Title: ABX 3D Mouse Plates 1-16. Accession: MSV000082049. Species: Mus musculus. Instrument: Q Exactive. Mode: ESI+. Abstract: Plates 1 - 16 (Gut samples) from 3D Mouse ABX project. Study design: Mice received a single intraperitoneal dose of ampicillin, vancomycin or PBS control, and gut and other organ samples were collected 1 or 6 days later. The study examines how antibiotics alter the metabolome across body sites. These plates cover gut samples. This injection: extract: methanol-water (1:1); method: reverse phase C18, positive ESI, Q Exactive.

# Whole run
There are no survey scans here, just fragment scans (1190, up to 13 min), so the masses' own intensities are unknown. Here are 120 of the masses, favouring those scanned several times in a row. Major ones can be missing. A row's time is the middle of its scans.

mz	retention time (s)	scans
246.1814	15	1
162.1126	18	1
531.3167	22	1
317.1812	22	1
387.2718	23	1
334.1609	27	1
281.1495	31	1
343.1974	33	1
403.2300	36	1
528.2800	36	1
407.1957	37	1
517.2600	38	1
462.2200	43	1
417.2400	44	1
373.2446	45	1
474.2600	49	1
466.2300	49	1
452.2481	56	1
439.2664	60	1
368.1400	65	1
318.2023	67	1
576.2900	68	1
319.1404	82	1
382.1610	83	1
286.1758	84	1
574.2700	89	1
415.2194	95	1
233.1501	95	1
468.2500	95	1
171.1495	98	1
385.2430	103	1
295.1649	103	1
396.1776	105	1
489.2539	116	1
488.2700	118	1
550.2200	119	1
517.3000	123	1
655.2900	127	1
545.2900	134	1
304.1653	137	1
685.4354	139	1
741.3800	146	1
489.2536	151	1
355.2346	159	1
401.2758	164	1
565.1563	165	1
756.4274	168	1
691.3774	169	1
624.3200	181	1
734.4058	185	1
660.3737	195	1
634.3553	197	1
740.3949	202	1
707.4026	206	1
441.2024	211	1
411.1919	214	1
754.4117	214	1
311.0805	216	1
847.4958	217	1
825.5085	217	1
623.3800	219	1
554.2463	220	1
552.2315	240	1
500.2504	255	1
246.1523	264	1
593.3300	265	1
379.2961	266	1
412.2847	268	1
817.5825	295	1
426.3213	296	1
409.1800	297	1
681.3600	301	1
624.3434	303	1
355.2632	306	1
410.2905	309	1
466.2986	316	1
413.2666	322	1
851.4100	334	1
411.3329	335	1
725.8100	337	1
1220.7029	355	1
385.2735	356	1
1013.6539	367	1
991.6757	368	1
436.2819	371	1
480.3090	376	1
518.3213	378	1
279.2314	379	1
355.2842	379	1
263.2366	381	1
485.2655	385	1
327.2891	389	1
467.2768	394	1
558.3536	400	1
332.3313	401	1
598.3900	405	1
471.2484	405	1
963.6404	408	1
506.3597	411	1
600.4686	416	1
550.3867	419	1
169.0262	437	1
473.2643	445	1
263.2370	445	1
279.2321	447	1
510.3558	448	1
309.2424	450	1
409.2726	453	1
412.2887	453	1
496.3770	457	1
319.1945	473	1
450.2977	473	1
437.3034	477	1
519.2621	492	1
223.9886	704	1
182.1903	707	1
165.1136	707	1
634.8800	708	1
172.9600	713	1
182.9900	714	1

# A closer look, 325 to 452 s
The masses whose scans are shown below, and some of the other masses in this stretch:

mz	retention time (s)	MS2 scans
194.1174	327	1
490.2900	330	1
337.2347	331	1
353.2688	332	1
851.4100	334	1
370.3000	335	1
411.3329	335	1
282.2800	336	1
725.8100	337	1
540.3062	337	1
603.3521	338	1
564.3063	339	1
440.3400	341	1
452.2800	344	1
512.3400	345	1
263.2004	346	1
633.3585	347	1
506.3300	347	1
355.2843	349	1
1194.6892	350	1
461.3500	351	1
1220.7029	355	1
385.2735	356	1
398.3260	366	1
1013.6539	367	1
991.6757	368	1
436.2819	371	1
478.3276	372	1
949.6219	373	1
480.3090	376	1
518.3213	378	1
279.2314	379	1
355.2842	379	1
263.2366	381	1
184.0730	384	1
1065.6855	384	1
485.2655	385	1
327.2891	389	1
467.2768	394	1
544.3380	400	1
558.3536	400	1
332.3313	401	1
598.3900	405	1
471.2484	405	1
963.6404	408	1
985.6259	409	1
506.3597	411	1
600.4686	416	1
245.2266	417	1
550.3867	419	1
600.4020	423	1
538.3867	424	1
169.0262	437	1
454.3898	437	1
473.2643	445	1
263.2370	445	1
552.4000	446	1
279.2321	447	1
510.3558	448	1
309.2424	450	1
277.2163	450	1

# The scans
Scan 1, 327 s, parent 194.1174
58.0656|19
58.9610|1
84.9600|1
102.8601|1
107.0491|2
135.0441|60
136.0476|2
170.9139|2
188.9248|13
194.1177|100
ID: Tentatively (4-carboxyphenyl)methyl-trimethylazanium, C[N+](C)(C)Cc1ccc(C(=O)O)cc1 or a related isomer (C11H16NO2, [M]+). Likely class: Benzene and substituted derivatives.
Peak assignments: 58.0656: C3H8N+ | 107.0491: C7H7O+ loss of C4H9NO | 135.0441: C8H7O2+ loss of C3H9N | 194.1177: C11H16NO2+ (precursor)
Chance of each structure for C11H16NO2 [M]+: (4-carboxyphenyl)methyl-trimethylazanium, C[N+](C)(C)Cc1ccc(C(=O)O)cc1 (39%) | (3-carboxyphenyl)methyl-trimethylazanium, C[N+](C)(C)Cc1cccc(C(=O)O)c1 (3%) | not listed (58%)

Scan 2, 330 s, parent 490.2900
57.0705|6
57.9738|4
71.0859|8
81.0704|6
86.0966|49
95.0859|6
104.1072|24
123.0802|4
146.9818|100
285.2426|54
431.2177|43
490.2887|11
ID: A weak lead: LPC 14:0, C22H46NO7P, [M+Na]+.
Peak assignments: 57.0705: C4H9+ | 71.0859: C5H11+ | 81.0704: C6H9+ | 86.0966: C5H12N+ | 95.0859: C7H11+ | 104.1072: C5H14NO+ | 123.0802: C8H11O+ | 146.9818: C2H5NaO4P+ | 285.2426: C17H33O3+ | 431.2177: C19H37NaO7P+ loss of C3H9N | 490.2887: C22H46NNaO7P+ (precursor)

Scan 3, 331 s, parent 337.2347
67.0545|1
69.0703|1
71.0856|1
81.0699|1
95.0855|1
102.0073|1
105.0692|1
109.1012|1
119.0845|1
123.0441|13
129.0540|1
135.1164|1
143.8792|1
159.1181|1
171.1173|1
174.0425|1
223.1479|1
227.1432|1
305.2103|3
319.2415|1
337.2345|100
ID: The ion is C18H34NaO4+. A better scan would help confirm this.
Peak assignments: 67.0545: C5H7+ | 69.0703: C5H9+ | 71.0856: C5H11+ | 81.0699: C6H9+ | 95.0855: C7H11+ | 105.0692: C8H9+ | 109.1012: C8H13+ | 123.0441: C7H7O2+ | 129.0540: C6H9O3+ | 135.1164: C10H15+ | 171.1173: C13H15+ | 305.2103: C17H30NaO3+ loss of CH4O | 337.2345: C18H34NaO4+ (precursor)
Chance of each structure for C18H34O4 [M+Na]+: Dibutyl sebacate, CCCCOC(=O)CCCCCCCCC(=O)OCCCC (22%) | not listed (78%)

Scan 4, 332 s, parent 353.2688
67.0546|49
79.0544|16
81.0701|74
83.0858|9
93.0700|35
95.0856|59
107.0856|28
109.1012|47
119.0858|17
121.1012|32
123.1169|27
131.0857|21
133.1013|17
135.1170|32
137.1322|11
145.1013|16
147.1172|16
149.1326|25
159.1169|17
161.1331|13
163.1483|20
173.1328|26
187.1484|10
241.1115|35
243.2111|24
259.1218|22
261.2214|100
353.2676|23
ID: A weak lead: MG 18:3, C21H36O4, [M+H]+.
Peak assignments: 67.0546: C5H7+ | 79.0544: C6H7+ | 81.0701: C6H9+ | 83.0858: C6H11+ | 93.0700: C7H9+ | 95.0856: C7H11+ | 107.0856: C8H11+ | 109.1012: C8H13+ | 119.0858: C9H11+ | 121.1012: C9H13+ | 123.1169: C9H15+ | 131.0857: C10H11+ | 133.1013: C10H13+ | 135.1170: C10H15+ | 137.1322: C10H17+ | 145.1013: C11H13+ | 147.1172: C11H15+ | 149.1326: C11H17+ | 159.1169: C12H15+ | 161.1331: C12H17+ | 163.1483: C12H19+ | 173.1328: C13H17+ | 187.1484: C14H19+ | 243.2111: C18H27+ | 261.2214: C18H29O+ loss of C3H8O3 | 353.2676: C21H37O4+ (precursor)

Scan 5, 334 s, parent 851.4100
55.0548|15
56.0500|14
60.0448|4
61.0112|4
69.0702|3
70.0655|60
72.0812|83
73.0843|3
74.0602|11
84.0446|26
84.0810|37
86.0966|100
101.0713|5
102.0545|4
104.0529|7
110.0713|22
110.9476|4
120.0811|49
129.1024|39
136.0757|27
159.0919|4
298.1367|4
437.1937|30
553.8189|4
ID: By mass alone: 136.0757 C8H10NO+, 120.0811 C8H10N+, 110.0713 C5H8N3+, 101.0713 C4H9N2O+, 86.0966 C5H12N+, 84.0810 C5H10N+, 84.0446 C4H6NO+, 74.0602 C3H8NO+, 72.0812 C4H10N+, 70.0655 C4H8N+, 56.0500 C3H6N+, 55.0548 C4H7+. Commonly read as 136.0757 (tyrosine immonium), 120.0811 (phenylalanine immonium), 110.0713 (histidine immonium), though other structures fit. Formula: undetermined. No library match.

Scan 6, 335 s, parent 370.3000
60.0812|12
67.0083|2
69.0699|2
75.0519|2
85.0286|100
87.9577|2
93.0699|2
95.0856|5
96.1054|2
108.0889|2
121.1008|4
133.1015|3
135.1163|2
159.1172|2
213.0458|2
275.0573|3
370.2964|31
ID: By mass alone: 85.0286 C4H5O2+, 60.0812 C3H10N+. Commonly read as 85.0286 (the acylcarnitine marker), though other structures fit. Formula: undetermined. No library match.

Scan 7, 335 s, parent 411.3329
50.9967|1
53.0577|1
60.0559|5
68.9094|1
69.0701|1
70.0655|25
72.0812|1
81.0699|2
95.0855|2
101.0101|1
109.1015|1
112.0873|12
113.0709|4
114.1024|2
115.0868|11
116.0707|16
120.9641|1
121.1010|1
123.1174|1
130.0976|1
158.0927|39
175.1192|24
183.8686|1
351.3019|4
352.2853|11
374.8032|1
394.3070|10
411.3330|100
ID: A weak lead: FA 16:1 amide of arginine, C22H42N4O3, [M+H]+.
Peak assignments: 70.0655: C4H8N+ | 81.0699: C6H9+ | 95.0855: C7H11+ | 112.0873: C5H10N3+ | 113.0709: C5H9N2O+ | 114.1024: C5H12N3+ | 115.0868: C5H11N2O+ | 116.0707: C5H10NO2+ | 158.0927: C6H12N3O2+ | 175.1192: C6H15N4O2+ | 351.3019: C21H39N2O2+ loss of CH4N2O | 352.2853: C21H38NO3+ loss of CH5N3 | 394.3070: C22H40N3O3+ loss of NH3 | 411.3330: C22H43N4O3+ (precursor)

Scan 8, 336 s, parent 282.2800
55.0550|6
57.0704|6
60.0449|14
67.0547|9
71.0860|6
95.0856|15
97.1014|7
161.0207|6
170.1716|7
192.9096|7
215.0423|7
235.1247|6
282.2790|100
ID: Best ion formula, uncertain: C18H36NO+.
Peak assignments: 55.0550: C4H7+ | 57.0704: C4H9+ | 60.0449: C2H6NO+ | 67.0547: C5H7+ | 71.0860: C5H11+ | 95.0856: C7H11+ | 97.1014: C7H13+ | 282.2790: C18H36NO+ (precursor)

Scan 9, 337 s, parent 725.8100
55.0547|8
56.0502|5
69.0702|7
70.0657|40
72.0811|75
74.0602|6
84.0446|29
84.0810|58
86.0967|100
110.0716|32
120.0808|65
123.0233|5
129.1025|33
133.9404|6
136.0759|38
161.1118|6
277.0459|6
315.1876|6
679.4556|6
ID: By mass alone: 136.0759 C8H10NO+, 120.0808 C8H10N+, 110.0716 C5H8N3+, 86.0967 C5H12N+, 84.0810 C5H10N+, 84.0446 C4H6NO+, 74.0602 C3H8NO+, 72.0811 C4H10N+, 70.0657 C4H8N+, 69.0702 C5H9+, 56.0502 C3H6N+, 55.0547 C4H7+. Commonly read as 136.0759 (tyrosine immonium), 120.0808 (phenylalanine immonium), 110.0716 (histidine immonium), though other structures fit. Formula: undetermined. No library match.

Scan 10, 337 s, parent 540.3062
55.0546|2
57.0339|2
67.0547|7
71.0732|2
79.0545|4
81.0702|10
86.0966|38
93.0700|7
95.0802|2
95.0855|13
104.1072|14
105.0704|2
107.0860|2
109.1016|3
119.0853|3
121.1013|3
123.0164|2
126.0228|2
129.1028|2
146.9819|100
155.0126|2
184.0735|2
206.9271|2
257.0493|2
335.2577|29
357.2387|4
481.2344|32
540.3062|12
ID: A weak lead: LPC 18:3, C26H48NO7P, [M+Na]+.
Peak assignments: 67.0547: C5H7+ | 81.0702: C6H9+ | 86.0966: C5H12N+ | 93.0700: C7H9+ | 95.0855: C7H11+ | 104.1072: C5H14NO+ | 146.9819: C2H5NaO4P+ | 481.2344: C23H39NaO7P+ loss of C3H9N | 540.3062: C26H48NNaO7P+ (precursor)

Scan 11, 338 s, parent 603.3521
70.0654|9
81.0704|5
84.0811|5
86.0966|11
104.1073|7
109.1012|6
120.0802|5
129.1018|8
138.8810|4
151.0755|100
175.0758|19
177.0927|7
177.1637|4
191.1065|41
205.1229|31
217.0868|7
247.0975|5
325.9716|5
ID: By mass alone: 120.0802 C8H10N+, 109.1012 C8H13+, 104.1073 C5H14NO+, 86.0966 C5H12N+, 70.0654 C4H8N+. Formula: undetermined. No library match.

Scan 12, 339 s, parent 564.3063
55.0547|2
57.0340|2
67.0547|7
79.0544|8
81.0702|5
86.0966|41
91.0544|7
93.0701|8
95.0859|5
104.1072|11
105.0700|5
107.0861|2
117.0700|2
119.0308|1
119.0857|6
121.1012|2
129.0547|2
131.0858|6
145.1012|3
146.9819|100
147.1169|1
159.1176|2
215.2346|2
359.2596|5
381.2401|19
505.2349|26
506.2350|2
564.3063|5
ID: Probably LPC 20:5, C28H48NO7P, as [M+Na]+.
Peak assignments: 67.0547: C5H7+ | 79.0544: C6H7+ | 81.0702: C6H9+ | 86.0966: C5H12N+ | 91.0544: C7H7+ | 93.0701: C7H9+ | 95.0859: C7H11+ | 104.1072: C5H14NO+ | 105.0700: C8H9+ | 119.0857: C9H11+ | 131.0858: C10H11+ | 146.9819: C2H5NaO4P+ | 359.2596: C23H35O3+ | 505.2349: C25H39NaO7P+ loss of C3H9N | 564.3063: C28H48NNaO7P+ (precursor)

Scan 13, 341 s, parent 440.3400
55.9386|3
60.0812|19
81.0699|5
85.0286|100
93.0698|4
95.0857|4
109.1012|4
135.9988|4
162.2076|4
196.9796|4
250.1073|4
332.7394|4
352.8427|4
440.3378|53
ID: Probably CAR 18:2;O, C25H45NO5, as [M+H]+.
Peak assignments: 60.0812: C3H10N+ | 81.0699: C6H9+ | 85.0286: C4H5O2+ | 95.0857: C7H11+ | 440.3378: C25H46NO5+ (precursor)

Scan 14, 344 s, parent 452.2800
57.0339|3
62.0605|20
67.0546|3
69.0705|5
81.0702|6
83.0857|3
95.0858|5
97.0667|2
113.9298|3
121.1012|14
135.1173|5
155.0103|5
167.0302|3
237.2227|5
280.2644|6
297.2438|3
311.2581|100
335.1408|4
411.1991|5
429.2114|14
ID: A weak lead: LPE 16:1, C21H42NO7P, [M+H]+.
Peak assignments: 62.0605: C2H8NO+ | 69.0705: C5H9+ | 81.0702: C6H9+ | 95.0858: C7H11+ | 121.1012: C9H13+ | 135.1173: C10H15+ | 155.0103: C3H8O5P+ | 237.2227: C16H29O+ | 280.2644: C18H34NO+ | 311.2581: C19H35O3+

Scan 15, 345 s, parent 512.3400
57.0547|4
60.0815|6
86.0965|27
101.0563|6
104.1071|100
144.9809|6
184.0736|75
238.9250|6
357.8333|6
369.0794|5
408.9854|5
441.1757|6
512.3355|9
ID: By mass alone: 104.1071 C5H14NO+, 86.0965 C5H12N+, 60.0815 C3H10N+. Commonly read as 104.1071 (choline), though other structures fit. Formula: undetermined. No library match.

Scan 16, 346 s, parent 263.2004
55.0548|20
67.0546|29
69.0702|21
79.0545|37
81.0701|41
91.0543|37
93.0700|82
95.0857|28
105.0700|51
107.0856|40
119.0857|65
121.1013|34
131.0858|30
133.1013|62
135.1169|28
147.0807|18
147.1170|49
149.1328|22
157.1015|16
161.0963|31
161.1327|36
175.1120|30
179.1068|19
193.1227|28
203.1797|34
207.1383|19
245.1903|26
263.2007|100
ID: A weak lead: FA 17:3;O, C17H28O3, [M+H-H2O]+.
Peak assignments: 55.0548: C4H7+ | 67.0546: C5H7+ | 69.0702: C5H9+ | 79.0545: C6H7+ | 81.0701: C6H9+ | 91.0543: C7H7+ | 93.0700: C7H9+ | 95.0857: C7H11+ | 105.0700: C8H9+ | 107.0856: C8H11+ | 119.0857: C9H11+ | 121.1013: C9H13+ | 131.0858: C10H11+ | 133.1013: C10H13+ | 135.1169: C10H15+ | 147.0807: C10H11O+ | 147.1170: C11H15+ | 149.1328: C11H17+ | 161.0963: C11H13O+ | 161.1327: C12H17+ | 175.1120: C12H15O+ loss of C5H12O | 179.1068: C11H15O2+ loss of C6H12 | 193.1227: C12H17O2+ loss of C5H10 | 203.1797: C15H23+ loss of C2H4O2 | 207.1383: C13H19O2+ loss of C4H8 | 245.1903: C17H25O+ loss of H2O | 263.2007: C17H27O2+ (precursor)

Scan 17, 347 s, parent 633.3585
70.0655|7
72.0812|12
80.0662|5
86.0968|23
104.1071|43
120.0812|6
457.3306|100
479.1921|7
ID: By mass alone: 120.0812 C8H10N+, 104.1071 C5H14NO+, 86.0968 C5H12N+, 72.0812 C4H10N+, 70.0655 C4H8N+. Commonly read as 104.1071 (choline), 86.0968 (leucine or isoleucine immonium), though other structures fit. Formula candidates: C30H53N2O12+, score 0.11. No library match.

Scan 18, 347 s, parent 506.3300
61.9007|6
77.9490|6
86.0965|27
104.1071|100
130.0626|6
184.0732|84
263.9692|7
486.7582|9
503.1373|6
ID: By mass alone: 104.1071 C5H14NO+, 86.0965 C5H12N+. Commonly read as 104.1071 (choline), though other structures fit. Formula candidates: C23H49NNaO9+, score 0.36. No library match.

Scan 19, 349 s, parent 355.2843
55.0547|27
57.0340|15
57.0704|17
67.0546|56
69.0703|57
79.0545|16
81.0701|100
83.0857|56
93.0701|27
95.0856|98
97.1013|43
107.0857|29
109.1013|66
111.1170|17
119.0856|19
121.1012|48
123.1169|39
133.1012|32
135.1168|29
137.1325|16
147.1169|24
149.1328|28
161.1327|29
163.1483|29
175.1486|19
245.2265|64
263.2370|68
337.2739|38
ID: Likely formula C21H38O4 ([M+H]+, ion C21H39O4+).
Peak assignments: 55.0547: C4H7+ | 57.0340: C3H5O+ | 57.0704: C4H9+ | 67.0546: C5H7+ | 69.0703: C5H9+ | 79.0545: C6H7+ | 81.0701: C6H9+ | 83.0857: C6H11+ | 93.0701: C7H9+ | 95.0856: C7H11+ | 97.1013: C7H13+ | 107.0857: C8H11+ | 109.1013: C8H13+ | 111.1170: C8H15+ | 119.0856: C9H11+ | 121.1012: C9H13+ | 123.1169: C9H15+ | 133.1012: C10H13+ | 135.1168: C10H15+ | 137.1325: C10H17+ | 147.1169: C11H15+ | 149.1328: C11H17+ | 161.1327: C12H17+ | 163.1483: C12H19+ | 175.1486: C13H19+ | 245.2265: C18H29+ | 263.2370: C18H31O+ loss of C3H8O3 | 337.2739: C21H37O3+ loss of H2O

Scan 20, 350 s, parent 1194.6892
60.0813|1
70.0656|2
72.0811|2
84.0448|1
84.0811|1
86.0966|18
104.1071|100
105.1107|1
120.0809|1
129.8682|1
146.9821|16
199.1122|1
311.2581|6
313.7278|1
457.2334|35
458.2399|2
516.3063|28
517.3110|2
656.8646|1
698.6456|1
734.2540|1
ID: By mass alone: 104.1071 C5H14NO+, 86.0966 C5H12N+. Commonly read as 104.1071 (choline), 86.0966 (leucine or isoleucine immonium), though other structures fit. Formula: undetermined. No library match.

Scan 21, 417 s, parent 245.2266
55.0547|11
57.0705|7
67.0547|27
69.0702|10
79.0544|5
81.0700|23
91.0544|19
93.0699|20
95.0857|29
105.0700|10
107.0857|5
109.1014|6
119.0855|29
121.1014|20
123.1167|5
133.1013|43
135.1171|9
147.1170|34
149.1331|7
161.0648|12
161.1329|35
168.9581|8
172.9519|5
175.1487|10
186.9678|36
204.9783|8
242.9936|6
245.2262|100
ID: The ion is C18H29+.
Peak assignments: 55.0547: C4H7+ | 57.0705: C4H9+ | 67.0547: C5H7+ | 69.0702: C5H9+ | 79.0544: C6H7+ | 81.0700: C6H9+ | 91.0544: C7H7+ | 93.0699: C7H9+ | 95.0857: C7H11+ | 105.0700: C8H9+ | 107.0857: C8H11+ | 109.1014: C8H13+ | 119.0855: C9H11+ | 121.1014: C9H13+ | 123.1167: C9H15+ | 133.1013: C10H13+ | 135.1171: C10H15+ | 147.1170: C11H15+ loss of C7H14 | 149.1331: C11H17+ loss of C7H12 | 161.1329: C12H17+ loss of C6H12 | 175.1487: C13H19+ loss of C5H10 | 245.2262: C18H29+ (precursor)
Chance of each structure for C18H30O [M+H-H2O]+: octadeca-7,9,12,15-tetraen-6-ol, CCC=CCC=CCC=CC=CC(O)CCCCC (17%) | octadeca-6,10,12,15-tetraen-9-ol, CCC=CCC=CC=CC(O)CC=CCCCCC (7%) | octadeca-4,6,9,12-tetraen-3-ol, CCCCCC=CCC=CCC=CC=CC(O)CC (4%) | octadeca-3,5,9,12-tetraen-7-ol, CCC=CC=CC(O)CC=CCC=CCCCCC (3%) | not listed (69%)

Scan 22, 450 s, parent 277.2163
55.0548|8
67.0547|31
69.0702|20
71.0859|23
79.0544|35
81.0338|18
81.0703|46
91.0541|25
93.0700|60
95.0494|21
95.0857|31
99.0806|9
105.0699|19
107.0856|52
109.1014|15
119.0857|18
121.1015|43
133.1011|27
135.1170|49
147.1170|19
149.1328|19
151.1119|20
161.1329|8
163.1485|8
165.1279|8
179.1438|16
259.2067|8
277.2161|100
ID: The ion is C18H29O2+.
Peak assignments: 55.0548: C4H7+ | 67.0547: C5H7+ | 69.0702: C5H9+ | 71.0859: C5H11+ | 79.0544: C6H7+ | 81.0338: C5H5O+ | 81.0703: C6H9+ | 91.0541: C7H7+ | 93.0700: C7H9+ | 95.0494: C6H7O+ | 95.0857: C7H11+ | 99.0806: C6H11O+ | 105.0699: C8H9+ | 107.0856: C8H11+ | 109.1014: C8H13+ | 119.0857: C9H11+ | 121.1015: C9H13+ | 133.1011: C10H13+ | 135.1170: C10H15+ | 147.1170: C11H15+ | 149.1328: C11H17+ | 151.1119: C10H15O+ | 161.1329: C12H17+ | 163.1485: C12H19+ | 165.1279: C11H17O+ | 179.1438: C12H19O+ loss of C6H10O | 259.2067: C18H27O+ loss of H2O | 277.2161: C18H29O2+ (precursor)

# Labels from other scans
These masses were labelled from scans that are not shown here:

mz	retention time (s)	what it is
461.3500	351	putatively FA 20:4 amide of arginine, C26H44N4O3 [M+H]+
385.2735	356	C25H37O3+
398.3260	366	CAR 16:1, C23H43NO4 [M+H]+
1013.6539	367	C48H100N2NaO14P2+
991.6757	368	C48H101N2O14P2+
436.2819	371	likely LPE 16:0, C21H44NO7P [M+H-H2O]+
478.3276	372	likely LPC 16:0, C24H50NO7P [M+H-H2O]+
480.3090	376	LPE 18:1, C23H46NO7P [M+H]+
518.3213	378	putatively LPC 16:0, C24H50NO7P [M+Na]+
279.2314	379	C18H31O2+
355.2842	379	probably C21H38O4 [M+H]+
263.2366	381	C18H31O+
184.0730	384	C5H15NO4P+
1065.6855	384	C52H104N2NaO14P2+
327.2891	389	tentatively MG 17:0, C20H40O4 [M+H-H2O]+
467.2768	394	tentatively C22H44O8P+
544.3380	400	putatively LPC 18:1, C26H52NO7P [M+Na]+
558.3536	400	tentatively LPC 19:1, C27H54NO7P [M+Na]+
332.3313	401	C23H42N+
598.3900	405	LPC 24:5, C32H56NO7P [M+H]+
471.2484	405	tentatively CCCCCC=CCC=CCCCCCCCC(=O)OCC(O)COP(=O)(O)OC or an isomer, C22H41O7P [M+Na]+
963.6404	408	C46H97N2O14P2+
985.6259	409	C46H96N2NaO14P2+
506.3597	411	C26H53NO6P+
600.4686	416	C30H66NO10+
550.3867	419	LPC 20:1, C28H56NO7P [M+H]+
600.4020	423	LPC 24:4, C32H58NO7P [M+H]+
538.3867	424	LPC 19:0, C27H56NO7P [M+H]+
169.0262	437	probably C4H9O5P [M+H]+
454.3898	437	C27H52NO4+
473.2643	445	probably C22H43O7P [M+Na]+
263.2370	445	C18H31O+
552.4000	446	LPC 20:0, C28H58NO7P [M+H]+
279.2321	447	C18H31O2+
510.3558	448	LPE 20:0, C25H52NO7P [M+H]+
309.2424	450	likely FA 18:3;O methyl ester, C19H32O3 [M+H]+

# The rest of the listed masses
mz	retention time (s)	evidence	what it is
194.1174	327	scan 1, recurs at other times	tentatively (4-carboxyphenyl)methyl-trimethylazanium or an isomer, C11H16NO2 [M]+, usually a lab contaminant (perhaps background, or a peak's tail)
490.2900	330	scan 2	tentatively LPC 14:0, C22H46NO7P [M+Na]+
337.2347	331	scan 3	probably C18H34NaO4+
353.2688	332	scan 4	tentatively MG 18:3, C21H36O4 [M+H]+
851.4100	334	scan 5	unknown
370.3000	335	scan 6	unknown
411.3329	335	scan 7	tentatively FA 16:1 amide of arginine, C22H42N4O3 [M+H]+
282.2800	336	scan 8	tentatively C18H36NO+
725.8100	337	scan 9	unknown
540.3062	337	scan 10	tentatively LPC 18:3, C26H48NO7P [M+Na]+
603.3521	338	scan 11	unknown
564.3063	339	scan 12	likely LPC 20:5, C28H48NO7P [M+Na]+
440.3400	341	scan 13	likely CAR 18:2;O, C25H45NO5 [M+H]+
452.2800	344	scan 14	tentatively LPE 16:1, C21H42NO7P [M+H]+
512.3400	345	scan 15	unknown
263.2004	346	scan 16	tentatively FA 17:3;O, C17H28O3 [M+H-H2O]+
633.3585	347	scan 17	unknown
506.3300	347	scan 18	unknown
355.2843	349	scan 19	probably C21H38O4 [M+H]+
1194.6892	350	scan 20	unknown
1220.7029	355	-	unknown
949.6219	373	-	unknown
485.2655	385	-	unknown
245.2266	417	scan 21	C18H29+
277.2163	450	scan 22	C18H29O2+